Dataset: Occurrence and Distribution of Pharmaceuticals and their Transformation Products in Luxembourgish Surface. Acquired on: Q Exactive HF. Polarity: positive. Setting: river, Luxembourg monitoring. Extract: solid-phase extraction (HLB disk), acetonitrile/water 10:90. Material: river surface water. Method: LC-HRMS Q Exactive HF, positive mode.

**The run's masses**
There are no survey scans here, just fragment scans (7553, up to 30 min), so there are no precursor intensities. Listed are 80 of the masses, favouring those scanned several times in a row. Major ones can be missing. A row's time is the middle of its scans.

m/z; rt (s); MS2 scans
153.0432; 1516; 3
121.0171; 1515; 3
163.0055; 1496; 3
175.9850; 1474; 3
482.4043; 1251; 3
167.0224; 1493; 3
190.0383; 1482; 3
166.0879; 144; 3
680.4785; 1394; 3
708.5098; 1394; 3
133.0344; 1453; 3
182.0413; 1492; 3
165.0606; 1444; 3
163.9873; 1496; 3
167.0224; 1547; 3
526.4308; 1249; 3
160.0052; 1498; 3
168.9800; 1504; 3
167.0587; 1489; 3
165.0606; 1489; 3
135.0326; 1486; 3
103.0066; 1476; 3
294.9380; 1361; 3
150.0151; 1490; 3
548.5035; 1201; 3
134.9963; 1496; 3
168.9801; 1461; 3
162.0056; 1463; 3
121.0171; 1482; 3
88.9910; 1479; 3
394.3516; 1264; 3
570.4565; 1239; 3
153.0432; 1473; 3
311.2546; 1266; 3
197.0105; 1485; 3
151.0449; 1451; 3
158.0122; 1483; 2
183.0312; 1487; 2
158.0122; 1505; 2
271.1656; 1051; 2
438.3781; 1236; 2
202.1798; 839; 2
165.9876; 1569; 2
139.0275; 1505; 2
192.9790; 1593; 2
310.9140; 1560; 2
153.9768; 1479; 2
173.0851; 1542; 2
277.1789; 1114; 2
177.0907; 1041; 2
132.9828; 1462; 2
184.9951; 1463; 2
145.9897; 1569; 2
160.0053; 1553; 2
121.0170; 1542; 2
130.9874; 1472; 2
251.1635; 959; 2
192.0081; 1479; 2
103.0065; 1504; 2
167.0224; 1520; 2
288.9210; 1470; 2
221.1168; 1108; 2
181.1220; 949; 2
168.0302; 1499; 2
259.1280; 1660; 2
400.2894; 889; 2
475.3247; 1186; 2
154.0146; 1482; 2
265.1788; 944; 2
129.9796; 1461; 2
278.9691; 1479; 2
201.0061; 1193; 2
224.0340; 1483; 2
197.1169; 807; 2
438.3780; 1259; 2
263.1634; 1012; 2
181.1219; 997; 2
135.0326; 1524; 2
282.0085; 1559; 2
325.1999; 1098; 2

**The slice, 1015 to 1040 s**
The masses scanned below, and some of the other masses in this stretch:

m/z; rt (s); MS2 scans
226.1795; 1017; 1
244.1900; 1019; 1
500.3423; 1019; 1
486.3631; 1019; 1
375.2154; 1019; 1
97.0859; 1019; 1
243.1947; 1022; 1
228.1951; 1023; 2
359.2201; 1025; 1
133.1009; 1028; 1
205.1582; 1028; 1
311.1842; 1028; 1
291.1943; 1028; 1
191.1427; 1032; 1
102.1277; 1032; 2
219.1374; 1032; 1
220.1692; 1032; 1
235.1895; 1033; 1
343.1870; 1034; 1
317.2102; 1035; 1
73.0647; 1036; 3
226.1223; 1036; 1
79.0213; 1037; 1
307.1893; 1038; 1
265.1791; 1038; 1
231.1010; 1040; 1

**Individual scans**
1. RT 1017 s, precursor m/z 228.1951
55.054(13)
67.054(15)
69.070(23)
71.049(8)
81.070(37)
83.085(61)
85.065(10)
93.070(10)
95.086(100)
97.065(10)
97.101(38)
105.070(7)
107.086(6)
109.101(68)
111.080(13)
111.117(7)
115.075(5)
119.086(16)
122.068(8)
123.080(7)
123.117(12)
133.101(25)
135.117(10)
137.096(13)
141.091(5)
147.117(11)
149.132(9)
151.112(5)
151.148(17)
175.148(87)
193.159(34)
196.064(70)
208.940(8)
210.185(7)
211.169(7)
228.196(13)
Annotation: The ion is C13H26NO2+. Class: Fatty Acyls.
Annotated peaks:
55.054: C4H7+
67.054: C5H7+
69.070: C5H9+
71.049: C4H7O+
81.070: C6H9+
83.085: C6H11+
85.065: C5H9O+
93.070: C7H9+
95.086: C7H11+
97.065: C6H9O+
97.101: C7H13+
105.070: C8H9+
107.086: C8H11+
109.101: C8H13+
111.080: C7H11O+
111.117: C8H15+
115.075: C6H11O2+
119.086: C9H11+
123.080: C8H11O+
123.117: C9H15+
133.101: C10H13+
135.117: C10H15+
141.091: C8H13O2+ loss of C5H13N
147.117: C11H15+
149.132: C11H17+
151.112: C10H15O+
151.148: C11H19+ loss of C2H7NO2
175.148: C13H19+ loss of 2 H2O + NH3
193.159: C13H21O+ loss of H2O + NH3
210.185: C13H24NO+ loss of H2O
211.169: C13H23O2+ loss of NH3
228.196: C13H26NO2+ precursor

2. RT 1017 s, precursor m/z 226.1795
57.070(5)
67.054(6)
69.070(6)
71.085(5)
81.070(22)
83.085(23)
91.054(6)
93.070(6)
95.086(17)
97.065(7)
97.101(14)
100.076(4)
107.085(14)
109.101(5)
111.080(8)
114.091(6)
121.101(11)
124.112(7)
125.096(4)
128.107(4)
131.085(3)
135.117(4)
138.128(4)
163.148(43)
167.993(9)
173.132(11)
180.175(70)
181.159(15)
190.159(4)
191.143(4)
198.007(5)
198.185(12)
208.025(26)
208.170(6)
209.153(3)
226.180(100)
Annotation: The ion is C13H24NO2+.
Annotated peaks:
57.070: C4H9+
67.054: C5H7+
69.070: C5H9+
71.085: C5H11+
81.070: C6H9+
83.085: C6H11+
91.054: C7H7+
93.070: C7H9+
95.086: C7H11+
97.065: C6H9O+
97.101: C7H13+
100.076: C5H10NO+
107.085: C8H11+
109.101: C8H13+
111.080: C7H11O+
114.091: C6H12NO+
121.101: C9H13+
124.112: C8H14N+
125.096: C8H13O+
128.107: C7H14NO+ loss of C6H10O
131.085: C10H11+
135.117: C10H15+ loss of C3H9NO2
138.128: C9H16N+ loss of C4H8O2
163.148: C12H19+ loss of CH5NO2
173.132: C13H17+ loss of 2 H2O + NH3
180.175: C12H22N+ loss of CH2O2
181.159: C12H21O+ loss of CH3NO
190.159: C13H20N+ loss of 2 H2O
191.143: C13H19O+ loss of H2O + NH3
198.185: C12H24NO+ loss of CO
208.170: C13H22NO+ loss of H2O
209.153: C13H21O2+ loss of NH3
226.180: C13H24NO2+ precursor

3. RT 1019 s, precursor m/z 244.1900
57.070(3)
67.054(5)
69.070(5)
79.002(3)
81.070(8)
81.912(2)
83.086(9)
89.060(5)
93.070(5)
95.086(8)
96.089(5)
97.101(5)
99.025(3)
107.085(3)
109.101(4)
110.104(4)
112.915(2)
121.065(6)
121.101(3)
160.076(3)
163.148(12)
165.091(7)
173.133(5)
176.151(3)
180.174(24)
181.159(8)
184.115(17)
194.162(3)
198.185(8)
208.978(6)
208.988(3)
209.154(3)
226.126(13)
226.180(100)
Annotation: C13H26NO3+; most likely C13H25NO3 as [M+H]+. No structure assigned. Class: Fatty Acyls.
Annotated peaks:
67.054: C5H7+
69.070: C5H9+
81.070: C6H9+
83.086: C6H11+
93.070: C7H9+
95.086: C7H11+
97.101: C7H13+
121.065: C8H9O+
163.148: C12H19+
173.133: C13H17+
180.174: C12H22N+ loss of CH2O2 + H2O
181.159: C12H21O+ loss of CH5NO2
198.185: C12H24NO+ loss of CH2O2
226.180: C13H24NO2+ loss of H2O
Structure candidates for C13H25NO3 [M+H]+, most likely first:
13-amino-13-oxotridecanoic acid, NC(=O)CCCCCCCCCCCC(=O)O (in silico) 0.21
none of these 0.79

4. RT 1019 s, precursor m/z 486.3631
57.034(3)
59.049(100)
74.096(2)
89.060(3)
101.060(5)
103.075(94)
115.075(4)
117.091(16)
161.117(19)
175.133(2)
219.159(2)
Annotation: C23H52NO9+; most likely C23H48O9 as [M+NH4]+. No structure assigned. Class: Organooxygen compounds.
Annotated peaks:
59.049: C3H7O+
101.060: C5H9O2+
103.075: C5H11O2+
117.091: C6H13O2+
161.117: C8H17O3+
Structure candidates for C23H48O9 [M+NH4]+, most likely first:
CC(O)COC(C)COC(C)COC(C)COC(C)COC(C)COC(C)COCCO (in silico) 0.09
CC(CO)OCC(C)OCC(C)OCC(C)OCC(C)OCC(C)OCC(C)OCCO (in silico) 0.03
none of these 0.88

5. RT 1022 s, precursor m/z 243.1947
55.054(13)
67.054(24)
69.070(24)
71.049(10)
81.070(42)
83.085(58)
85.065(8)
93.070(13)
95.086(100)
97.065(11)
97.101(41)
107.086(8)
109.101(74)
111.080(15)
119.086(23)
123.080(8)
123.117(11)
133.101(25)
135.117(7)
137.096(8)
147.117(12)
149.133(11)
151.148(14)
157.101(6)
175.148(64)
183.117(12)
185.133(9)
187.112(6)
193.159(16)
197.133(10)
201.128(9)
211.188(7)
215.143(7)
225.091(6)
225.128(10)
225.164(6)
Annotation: Tentative composition C14H27O3+.
Annotated peaks:
55.054: C4H7+
67.054: C5H7+
69.070: C5H9+
71.049: C4H7O+
81.070: C6H9+
83.085: C6H11+
85.065: C5H9O+
93.070: C7H9+
95.086: C7H11+
97.065: C6H9O+
97.101: C7H13+
107.086: C8H11+
109.101: C8H13+
111.080: C7H11O+
119.086: C9H11+
123.080: C8H11O+
123.117: C9H15+
133.101: C10H13+
147.117: C11H15+
149.133: C11H17+
151.148: C11H19+ loss of C3H8O3
175.148: C13H19+
193.159: C13H21O+

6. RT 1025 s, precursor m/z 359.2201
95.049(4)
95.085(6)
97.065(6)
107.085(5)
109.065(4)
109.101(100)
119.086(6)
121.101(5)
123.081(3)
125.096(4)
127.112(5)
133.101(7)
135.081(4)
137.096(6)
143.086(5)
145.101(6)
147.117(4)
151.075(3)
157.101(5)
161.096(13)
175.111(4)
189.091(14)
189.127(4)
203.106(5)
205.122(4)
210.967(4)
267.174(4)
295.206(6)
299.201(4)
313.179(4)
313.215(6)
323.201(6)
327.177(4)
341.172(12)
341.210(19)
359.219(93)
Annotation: The ion is C22H31O4+.
Annotated peaks:
95.085: C7H11+
97.065: C6H9O+
107.085: C8H11+
109.101: C8H13+
119.086: C9H11+
121.101: C9H13+
125.096: C8H13O+
127.112: C8H15O+
133.101: C10H13+
135.081: C9H11O+
137.096: C9H13O+
143.086: C11H11+
145.101: C11H13+
157.101: C12H13+
161.096: C11H13O+
189.091: C12H13O2+
203.106: C13H15O2+
267.174: C19H23O+ loss of C3H8O3
295.206: C21H27O+ loss of CH2O2 + H2O
313.179: C20H25O3+ loss of C2H6O
313.215: C21H29O2+ loss of CH2O2
323.201: C22H27O2+ loss of 2 H2O
341.210: C22H29O3+ loss of H2O
359.219: C22H31O4+ precursor

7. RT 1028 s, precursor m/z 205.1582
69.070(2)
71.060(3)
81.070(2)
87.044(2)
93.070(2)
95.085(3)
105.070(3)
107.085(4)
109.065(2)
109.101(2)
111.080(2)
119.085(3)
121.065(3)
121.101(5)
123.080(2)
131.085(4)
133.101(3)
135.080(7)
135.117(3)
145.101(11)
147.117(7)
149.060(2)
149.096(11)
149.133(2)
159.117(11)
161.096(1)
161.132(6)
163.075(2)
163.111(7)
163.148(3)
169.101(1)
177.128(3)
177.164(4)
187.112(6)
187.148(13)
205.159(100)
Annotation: The ion is C14H21O+.
Annotated peaks:
69.070: C5H9+
81.070: C6H9+
93.070: C7H9+
95.085: C7H11+
105.070: C8H9+
107.085: C8H11+ loss of C6H10O
109.065: C7H9O+ loss of C7H12
109.101: C8H13+ loss of C6H8O
111.080: C7H11O+ loss of C7H10
119.085: C9H11+ loss of C5H10O
121.065: C8H9O+ loss of C6H12
121.101: C9H13+ loss of C5H8O
123.080: C8H11O+ loss of C6H10
131.085: C10H11+ loss of C4H10O
133.101: C10H13+ loss of C4H8O
135.080: C9H11O+ loss of C5H10
135.117: C10H15+ loss of C4H6O
145.101: C11H13+ loss of C3H8O
147.117: C11H15+ loss of C3H6O
149.096: C10H13O+ loss of C4H8
149.133: C11H17+ loss of C3H4O
159.117: C12H15+ loss of C2H6O
161.096: C11H13O+ loss of C3H8
161.132: C12H17+ loss of C2H4O
163.111: C11H15O+ loss of C3H6
163.148: C12H19+ loss of C2H2O
177.128: C12H17O+ loss of C2H4
177.164: C13H21+ loss of CO
187.148: C14H19+ loss of H2O
205.159: C14H21O+ precursor

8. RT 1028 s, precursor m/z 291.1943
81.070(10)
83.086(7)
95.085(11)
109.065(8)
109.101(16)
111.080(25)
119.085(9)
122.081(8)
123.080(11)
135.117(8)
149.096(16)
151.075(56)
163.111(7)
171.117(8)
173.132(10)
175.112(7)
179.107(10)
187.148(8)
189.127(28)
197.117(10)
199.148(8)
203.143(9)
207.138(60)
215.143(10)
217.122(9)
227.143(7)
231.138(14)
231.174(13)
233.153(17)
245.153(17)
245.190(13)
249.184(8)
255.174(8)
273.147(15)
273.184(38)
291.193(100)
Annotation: Tentative composition C18H27O3+.
Annotated peaks:
81.070: C6H9+
83.086: C6H11+
95.085: C7H11+
109.065: C7H9O+
109.101: C8H13+
111.080: C7H11O+
119.085: C9H11+
123.080: C8H11O+
135.117: C10H15+
149.096: C10H13O+
151.075: C9H11O2+
163.111: C11H15O+
171.117: C13H15+
173.132: C13H17+
175.112: C12H15O+
179.107: C11H15O2+
187.148: C14H19+
189.127: C13H17O+
197.117: C11H17O3+ loss of C7H10
199.148: C15H19+ loss of C3H8O3
203.143: C14H19O+ loss of C4H8O2
207.138: C13H19O2+ loss of C5H8O
215.143: C15H19O+ loss of C3H8O2
217.122: C14H17O2+ loss of C4H10O
227.143: C16H19O+
231.138: C15H19O2+ loss of C3H8O
231.174: C16H23O+ loss of C2H4O2
233.153: C15H21O2+ loss of C3H6O
245.153: C16H21O2+ loss of C2H6O
245.190: C17H25O+ loss of CH2O2
249.184: C16H25O2+ loss of C2H2O
255.174: C18H23O+ loss of 2 H2O
273.184: C18H25O2+ loss of H2O
291.193: C18H27O3+ precursor

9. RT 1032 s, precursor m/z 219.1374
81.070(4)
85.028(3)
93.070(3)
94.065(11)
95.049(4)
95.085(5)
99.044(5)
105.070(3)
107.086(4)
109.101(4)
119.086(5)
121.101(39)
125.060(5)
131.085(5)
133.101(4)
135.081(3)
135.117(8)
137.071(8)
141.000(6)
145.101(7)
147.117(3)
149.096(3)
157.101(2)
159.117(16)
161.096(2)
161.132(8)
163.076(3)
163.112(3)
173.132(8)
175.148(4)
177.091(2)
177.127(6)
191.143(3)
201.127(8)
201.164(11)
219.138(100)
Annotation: The ion is C14H19O2+.
Annotated peaks:
81.070: C6H9+
85.028: C4H5O2+
93.070: C7H9+
95.049: C6H7O+
95.085: C7H11+
99.044: C5H7O2+
105.070: C8H9+
107.086: C8H11+
109.101: C8H13+
119.086: C9H11+
121.101: C9H13+ loss of C5H6O2
125.060: C7H9O2+ loss of C7H10
131.085: C10H11+ loss of C4H8O2
133.101: C10H13+ loss of C4H6O2
135.081: C9H11O+ loss of C5H8O
135.117: C10H15+ loss of C4H4O2
145.101: C11H13+ loss of C3H6O2
147.117: C11H15+ loss of C3H4O2
149.096: C10H13O+ loss of C4H6O
157.101: C12H13+ loss of C2H6O2
159.117: C12H15+ loss of C2H4O2
161.096: C11H13O+ loss of C3H6O
161.132: C12H17+ loss of C2H2O2
163.076: C10H11O2+ loss of C4H8
163.112: C11H15O+ loss of C3H4O
173.132: C13H17+ loss of CH2O2
175.148: C13H19+ loss of CO2
177.091: C11H13O2+ loss of C3H6
177.127: C12H17O+ loss of C2H2O
191.143: C13H19O+ loss of CO
201.127: C14H17O+ loss of H2O
219.138: C14H19O2+ precursor

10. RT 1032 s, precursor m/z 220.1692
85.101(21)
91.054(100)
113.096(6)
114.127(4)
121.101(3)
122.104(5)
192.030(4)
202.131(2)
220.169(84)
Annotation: The ion is C14H22NO+.
Annotated peaks:
85.101: C6H13+
91.054: C7H7+
113.096: C7H13O+
220.169: C14H22NO+ precursor

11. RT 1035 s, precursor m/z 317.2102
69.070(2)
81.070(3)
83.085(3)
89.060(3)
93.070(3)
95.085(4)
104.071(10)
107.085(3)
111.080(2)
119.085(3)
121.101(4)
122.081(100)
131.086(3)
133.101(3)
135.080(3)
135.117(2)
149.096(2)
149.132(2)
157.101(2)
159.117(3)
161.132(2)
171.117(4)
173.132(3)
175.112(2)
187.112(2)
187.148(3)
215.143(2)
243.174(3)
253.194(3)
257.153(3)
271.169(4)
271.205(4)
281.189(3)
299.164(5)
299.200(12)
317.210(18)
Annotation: Tentative composition C20H29O3+. Much of the strong signal is not assigned to this ion.

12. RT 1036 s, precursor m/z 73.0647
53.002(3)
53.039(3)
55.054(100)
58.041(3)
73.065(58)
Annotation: C4H9O+; most likely C4H8O as [M+H]+. No structure assigned. Class: Organooxygen compounds.
Annotated peaks:
55.054: C4H7+ loss of H2O
73.065: C4H9O+ precursor
Structure candidates for C4H8O [M+H]+, most likely first:
Butanone, CCC(C)=O 0.47
2-methylpropanal, CC(C)C=O 0.11
none of these 0.42

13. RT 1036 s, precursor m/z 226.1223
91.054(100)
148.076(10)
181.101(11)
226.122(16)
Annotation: The ion is C15H16NO+.
Annotated peaks:
91.054: C7H7+
148.076: C9H10NO+ loss of C6H6
181.101: C14H13+ loss of CH3NO
226.122: C15H16NO+ precursor

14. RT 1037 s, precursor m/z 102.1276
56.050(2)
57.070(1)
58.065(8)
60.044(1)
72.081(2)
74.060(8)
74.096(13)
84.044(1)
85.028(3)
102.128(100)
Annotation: [M+H]+ of C6H15N; best candidate, uncertain: Triethylamine, CCN(CC)CC. Class: Organonitrogen compounds.
Annotated peaks:
57.070: C4H9+ loss of C2H7N
58.065: C3H8N+ loss of C3H8
72.081: C4H10N+ loss of C2H6
74.096: C4H12N+ loss of C2H4
102.128: C6H16N+ precursor
Structure candidates for C6H15N [M+H]+, most likely first:
Triethylamine, CCN(CC)CC 0.56
none of these 0.44

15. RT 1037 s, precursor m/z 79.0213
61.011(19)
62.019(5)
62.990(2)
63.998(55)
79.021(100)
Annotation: Dimethyl sulfoxide, C[S+](C)[O-]; C2H6OS, [M+H]+. No standard was run.
Annotated peaks:
61.011: C2H5S+ loss of H2O
79.021: C2H7OS+ precursor
Structure candidates for C2H6OS [M+H]+, most likely first:
Dimethyl sulfoxide, C[S+](C)[O-] 0.90
none of these 0.10

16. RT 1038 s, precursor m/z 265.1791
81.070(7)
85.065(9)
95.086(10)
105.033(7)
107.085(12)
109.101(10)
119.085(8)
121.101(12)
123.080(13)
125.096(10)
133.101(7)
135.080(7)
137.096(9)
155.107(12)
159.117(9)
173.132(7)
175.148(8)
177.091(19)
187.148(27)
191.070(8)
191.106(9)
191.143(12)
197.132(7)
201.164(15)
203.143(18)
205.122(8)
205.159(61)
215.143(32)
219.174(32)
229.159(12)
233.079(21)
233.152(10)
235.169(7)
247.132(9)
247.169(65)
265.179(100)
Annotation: The ion is C16H25O3+.
Annotated peaks:
81.070: C6H9+
85.065: C5H9O+
95.086: C7H11+
105.033: C7H5O+
107.085: C8H11+
109.101: C8H13+
119.085: C9H11+
121.101: C9H13+
123.080: C8H11O+
125.096: C8H13O+
133.101: C10H13+
135.080: C9H11O+
137.096: C9H13O+
155.107: C9H15O2+
159.117: C12H15+
173.132: C13H17+ loss of C3H8O3
175.148: C13H19+ loss of C3H6O3
177.091: C11H13O2+ loss of C5H12O
187.148: C14H19+ loss of C2H6O3
191.106: C12H15O2+ loss of C4H10O
191.143: C13H19O+ loss of C3H6O2
197.132: C15H17+
201.164: C15H21+ loss of CH2O2 + H2O
203.143: C14H19O+ loss of C2H6O2
205.122: C13H17O2+ loss of C3H8O
205.159: C14H21O+ loss of C2H4O2
215.143: C15H19O+
219.174: C15H23O+ loss of CH2O2
229.159: C16H21O+ loss of 2 H2O
233.152: C15H21O2+ loss of CH4O
235.169: C15H23O2+ loss of CH2O
247.169: C16H23O2+ loss of H2O
265.179: C16H25O3+ precursor

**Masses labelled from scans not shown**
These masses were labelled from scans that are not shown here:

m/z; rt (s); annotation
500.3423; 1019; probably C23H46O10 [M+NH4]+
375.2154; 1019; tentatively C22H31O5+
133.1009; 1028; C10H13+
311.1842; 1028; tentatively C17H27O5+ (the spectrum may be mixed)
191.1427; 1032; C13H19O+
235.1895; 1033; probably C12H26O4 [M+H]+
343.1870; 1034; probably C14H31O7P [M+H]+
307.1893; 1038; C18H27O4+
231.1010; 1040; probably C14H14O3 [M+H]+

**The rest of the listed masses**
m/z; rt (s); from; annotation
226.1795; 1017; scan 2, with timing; probably [M+H-H2O]+ of the molecule that gives 244.1900 (C13H25NO3)
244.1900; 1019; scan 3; probably C13H25NO3 [M+H]+
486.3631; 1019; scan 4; probably C23H48O9 [M+NH4]+
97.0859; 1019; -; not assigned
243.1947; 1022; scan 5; tentatively C14H27O3+
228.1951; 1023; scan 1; C13H26NO2+
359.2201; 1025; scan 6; C22H31O4+
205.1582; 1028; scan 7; C14H21O+
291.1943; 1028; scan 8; tentatively C18H27O3+
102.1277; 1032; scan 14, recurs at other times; tentatively Triethylamine, C6H15N [M+H]+, usually a lab contaminant (perhaps background, or a peak's tail)
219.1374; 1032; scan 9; C14H19O2+
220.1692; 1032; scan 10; C14H22NO+
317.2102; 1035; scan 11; tentatively C20H29O3+ (the spectrum may be mixed)
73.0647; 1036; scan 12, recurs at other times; probably C4H8O [M+H]+ (perhaps background, or a peak's tail)
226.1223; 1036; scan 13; C15H16NO+
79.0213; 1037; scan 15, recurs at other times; Dimethyl sulfoxide, C2H6OS [M+H]+, usually a lab contaminant (perhaps background, or a peak's tail)
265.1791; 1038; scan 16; C16H25O3+

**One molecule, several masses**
- At 1019 s, 2 masses probably come from one molecule, C13H25NO3: 244.1900 [M+H]+ and 226.1795 [M+H-H2O]+.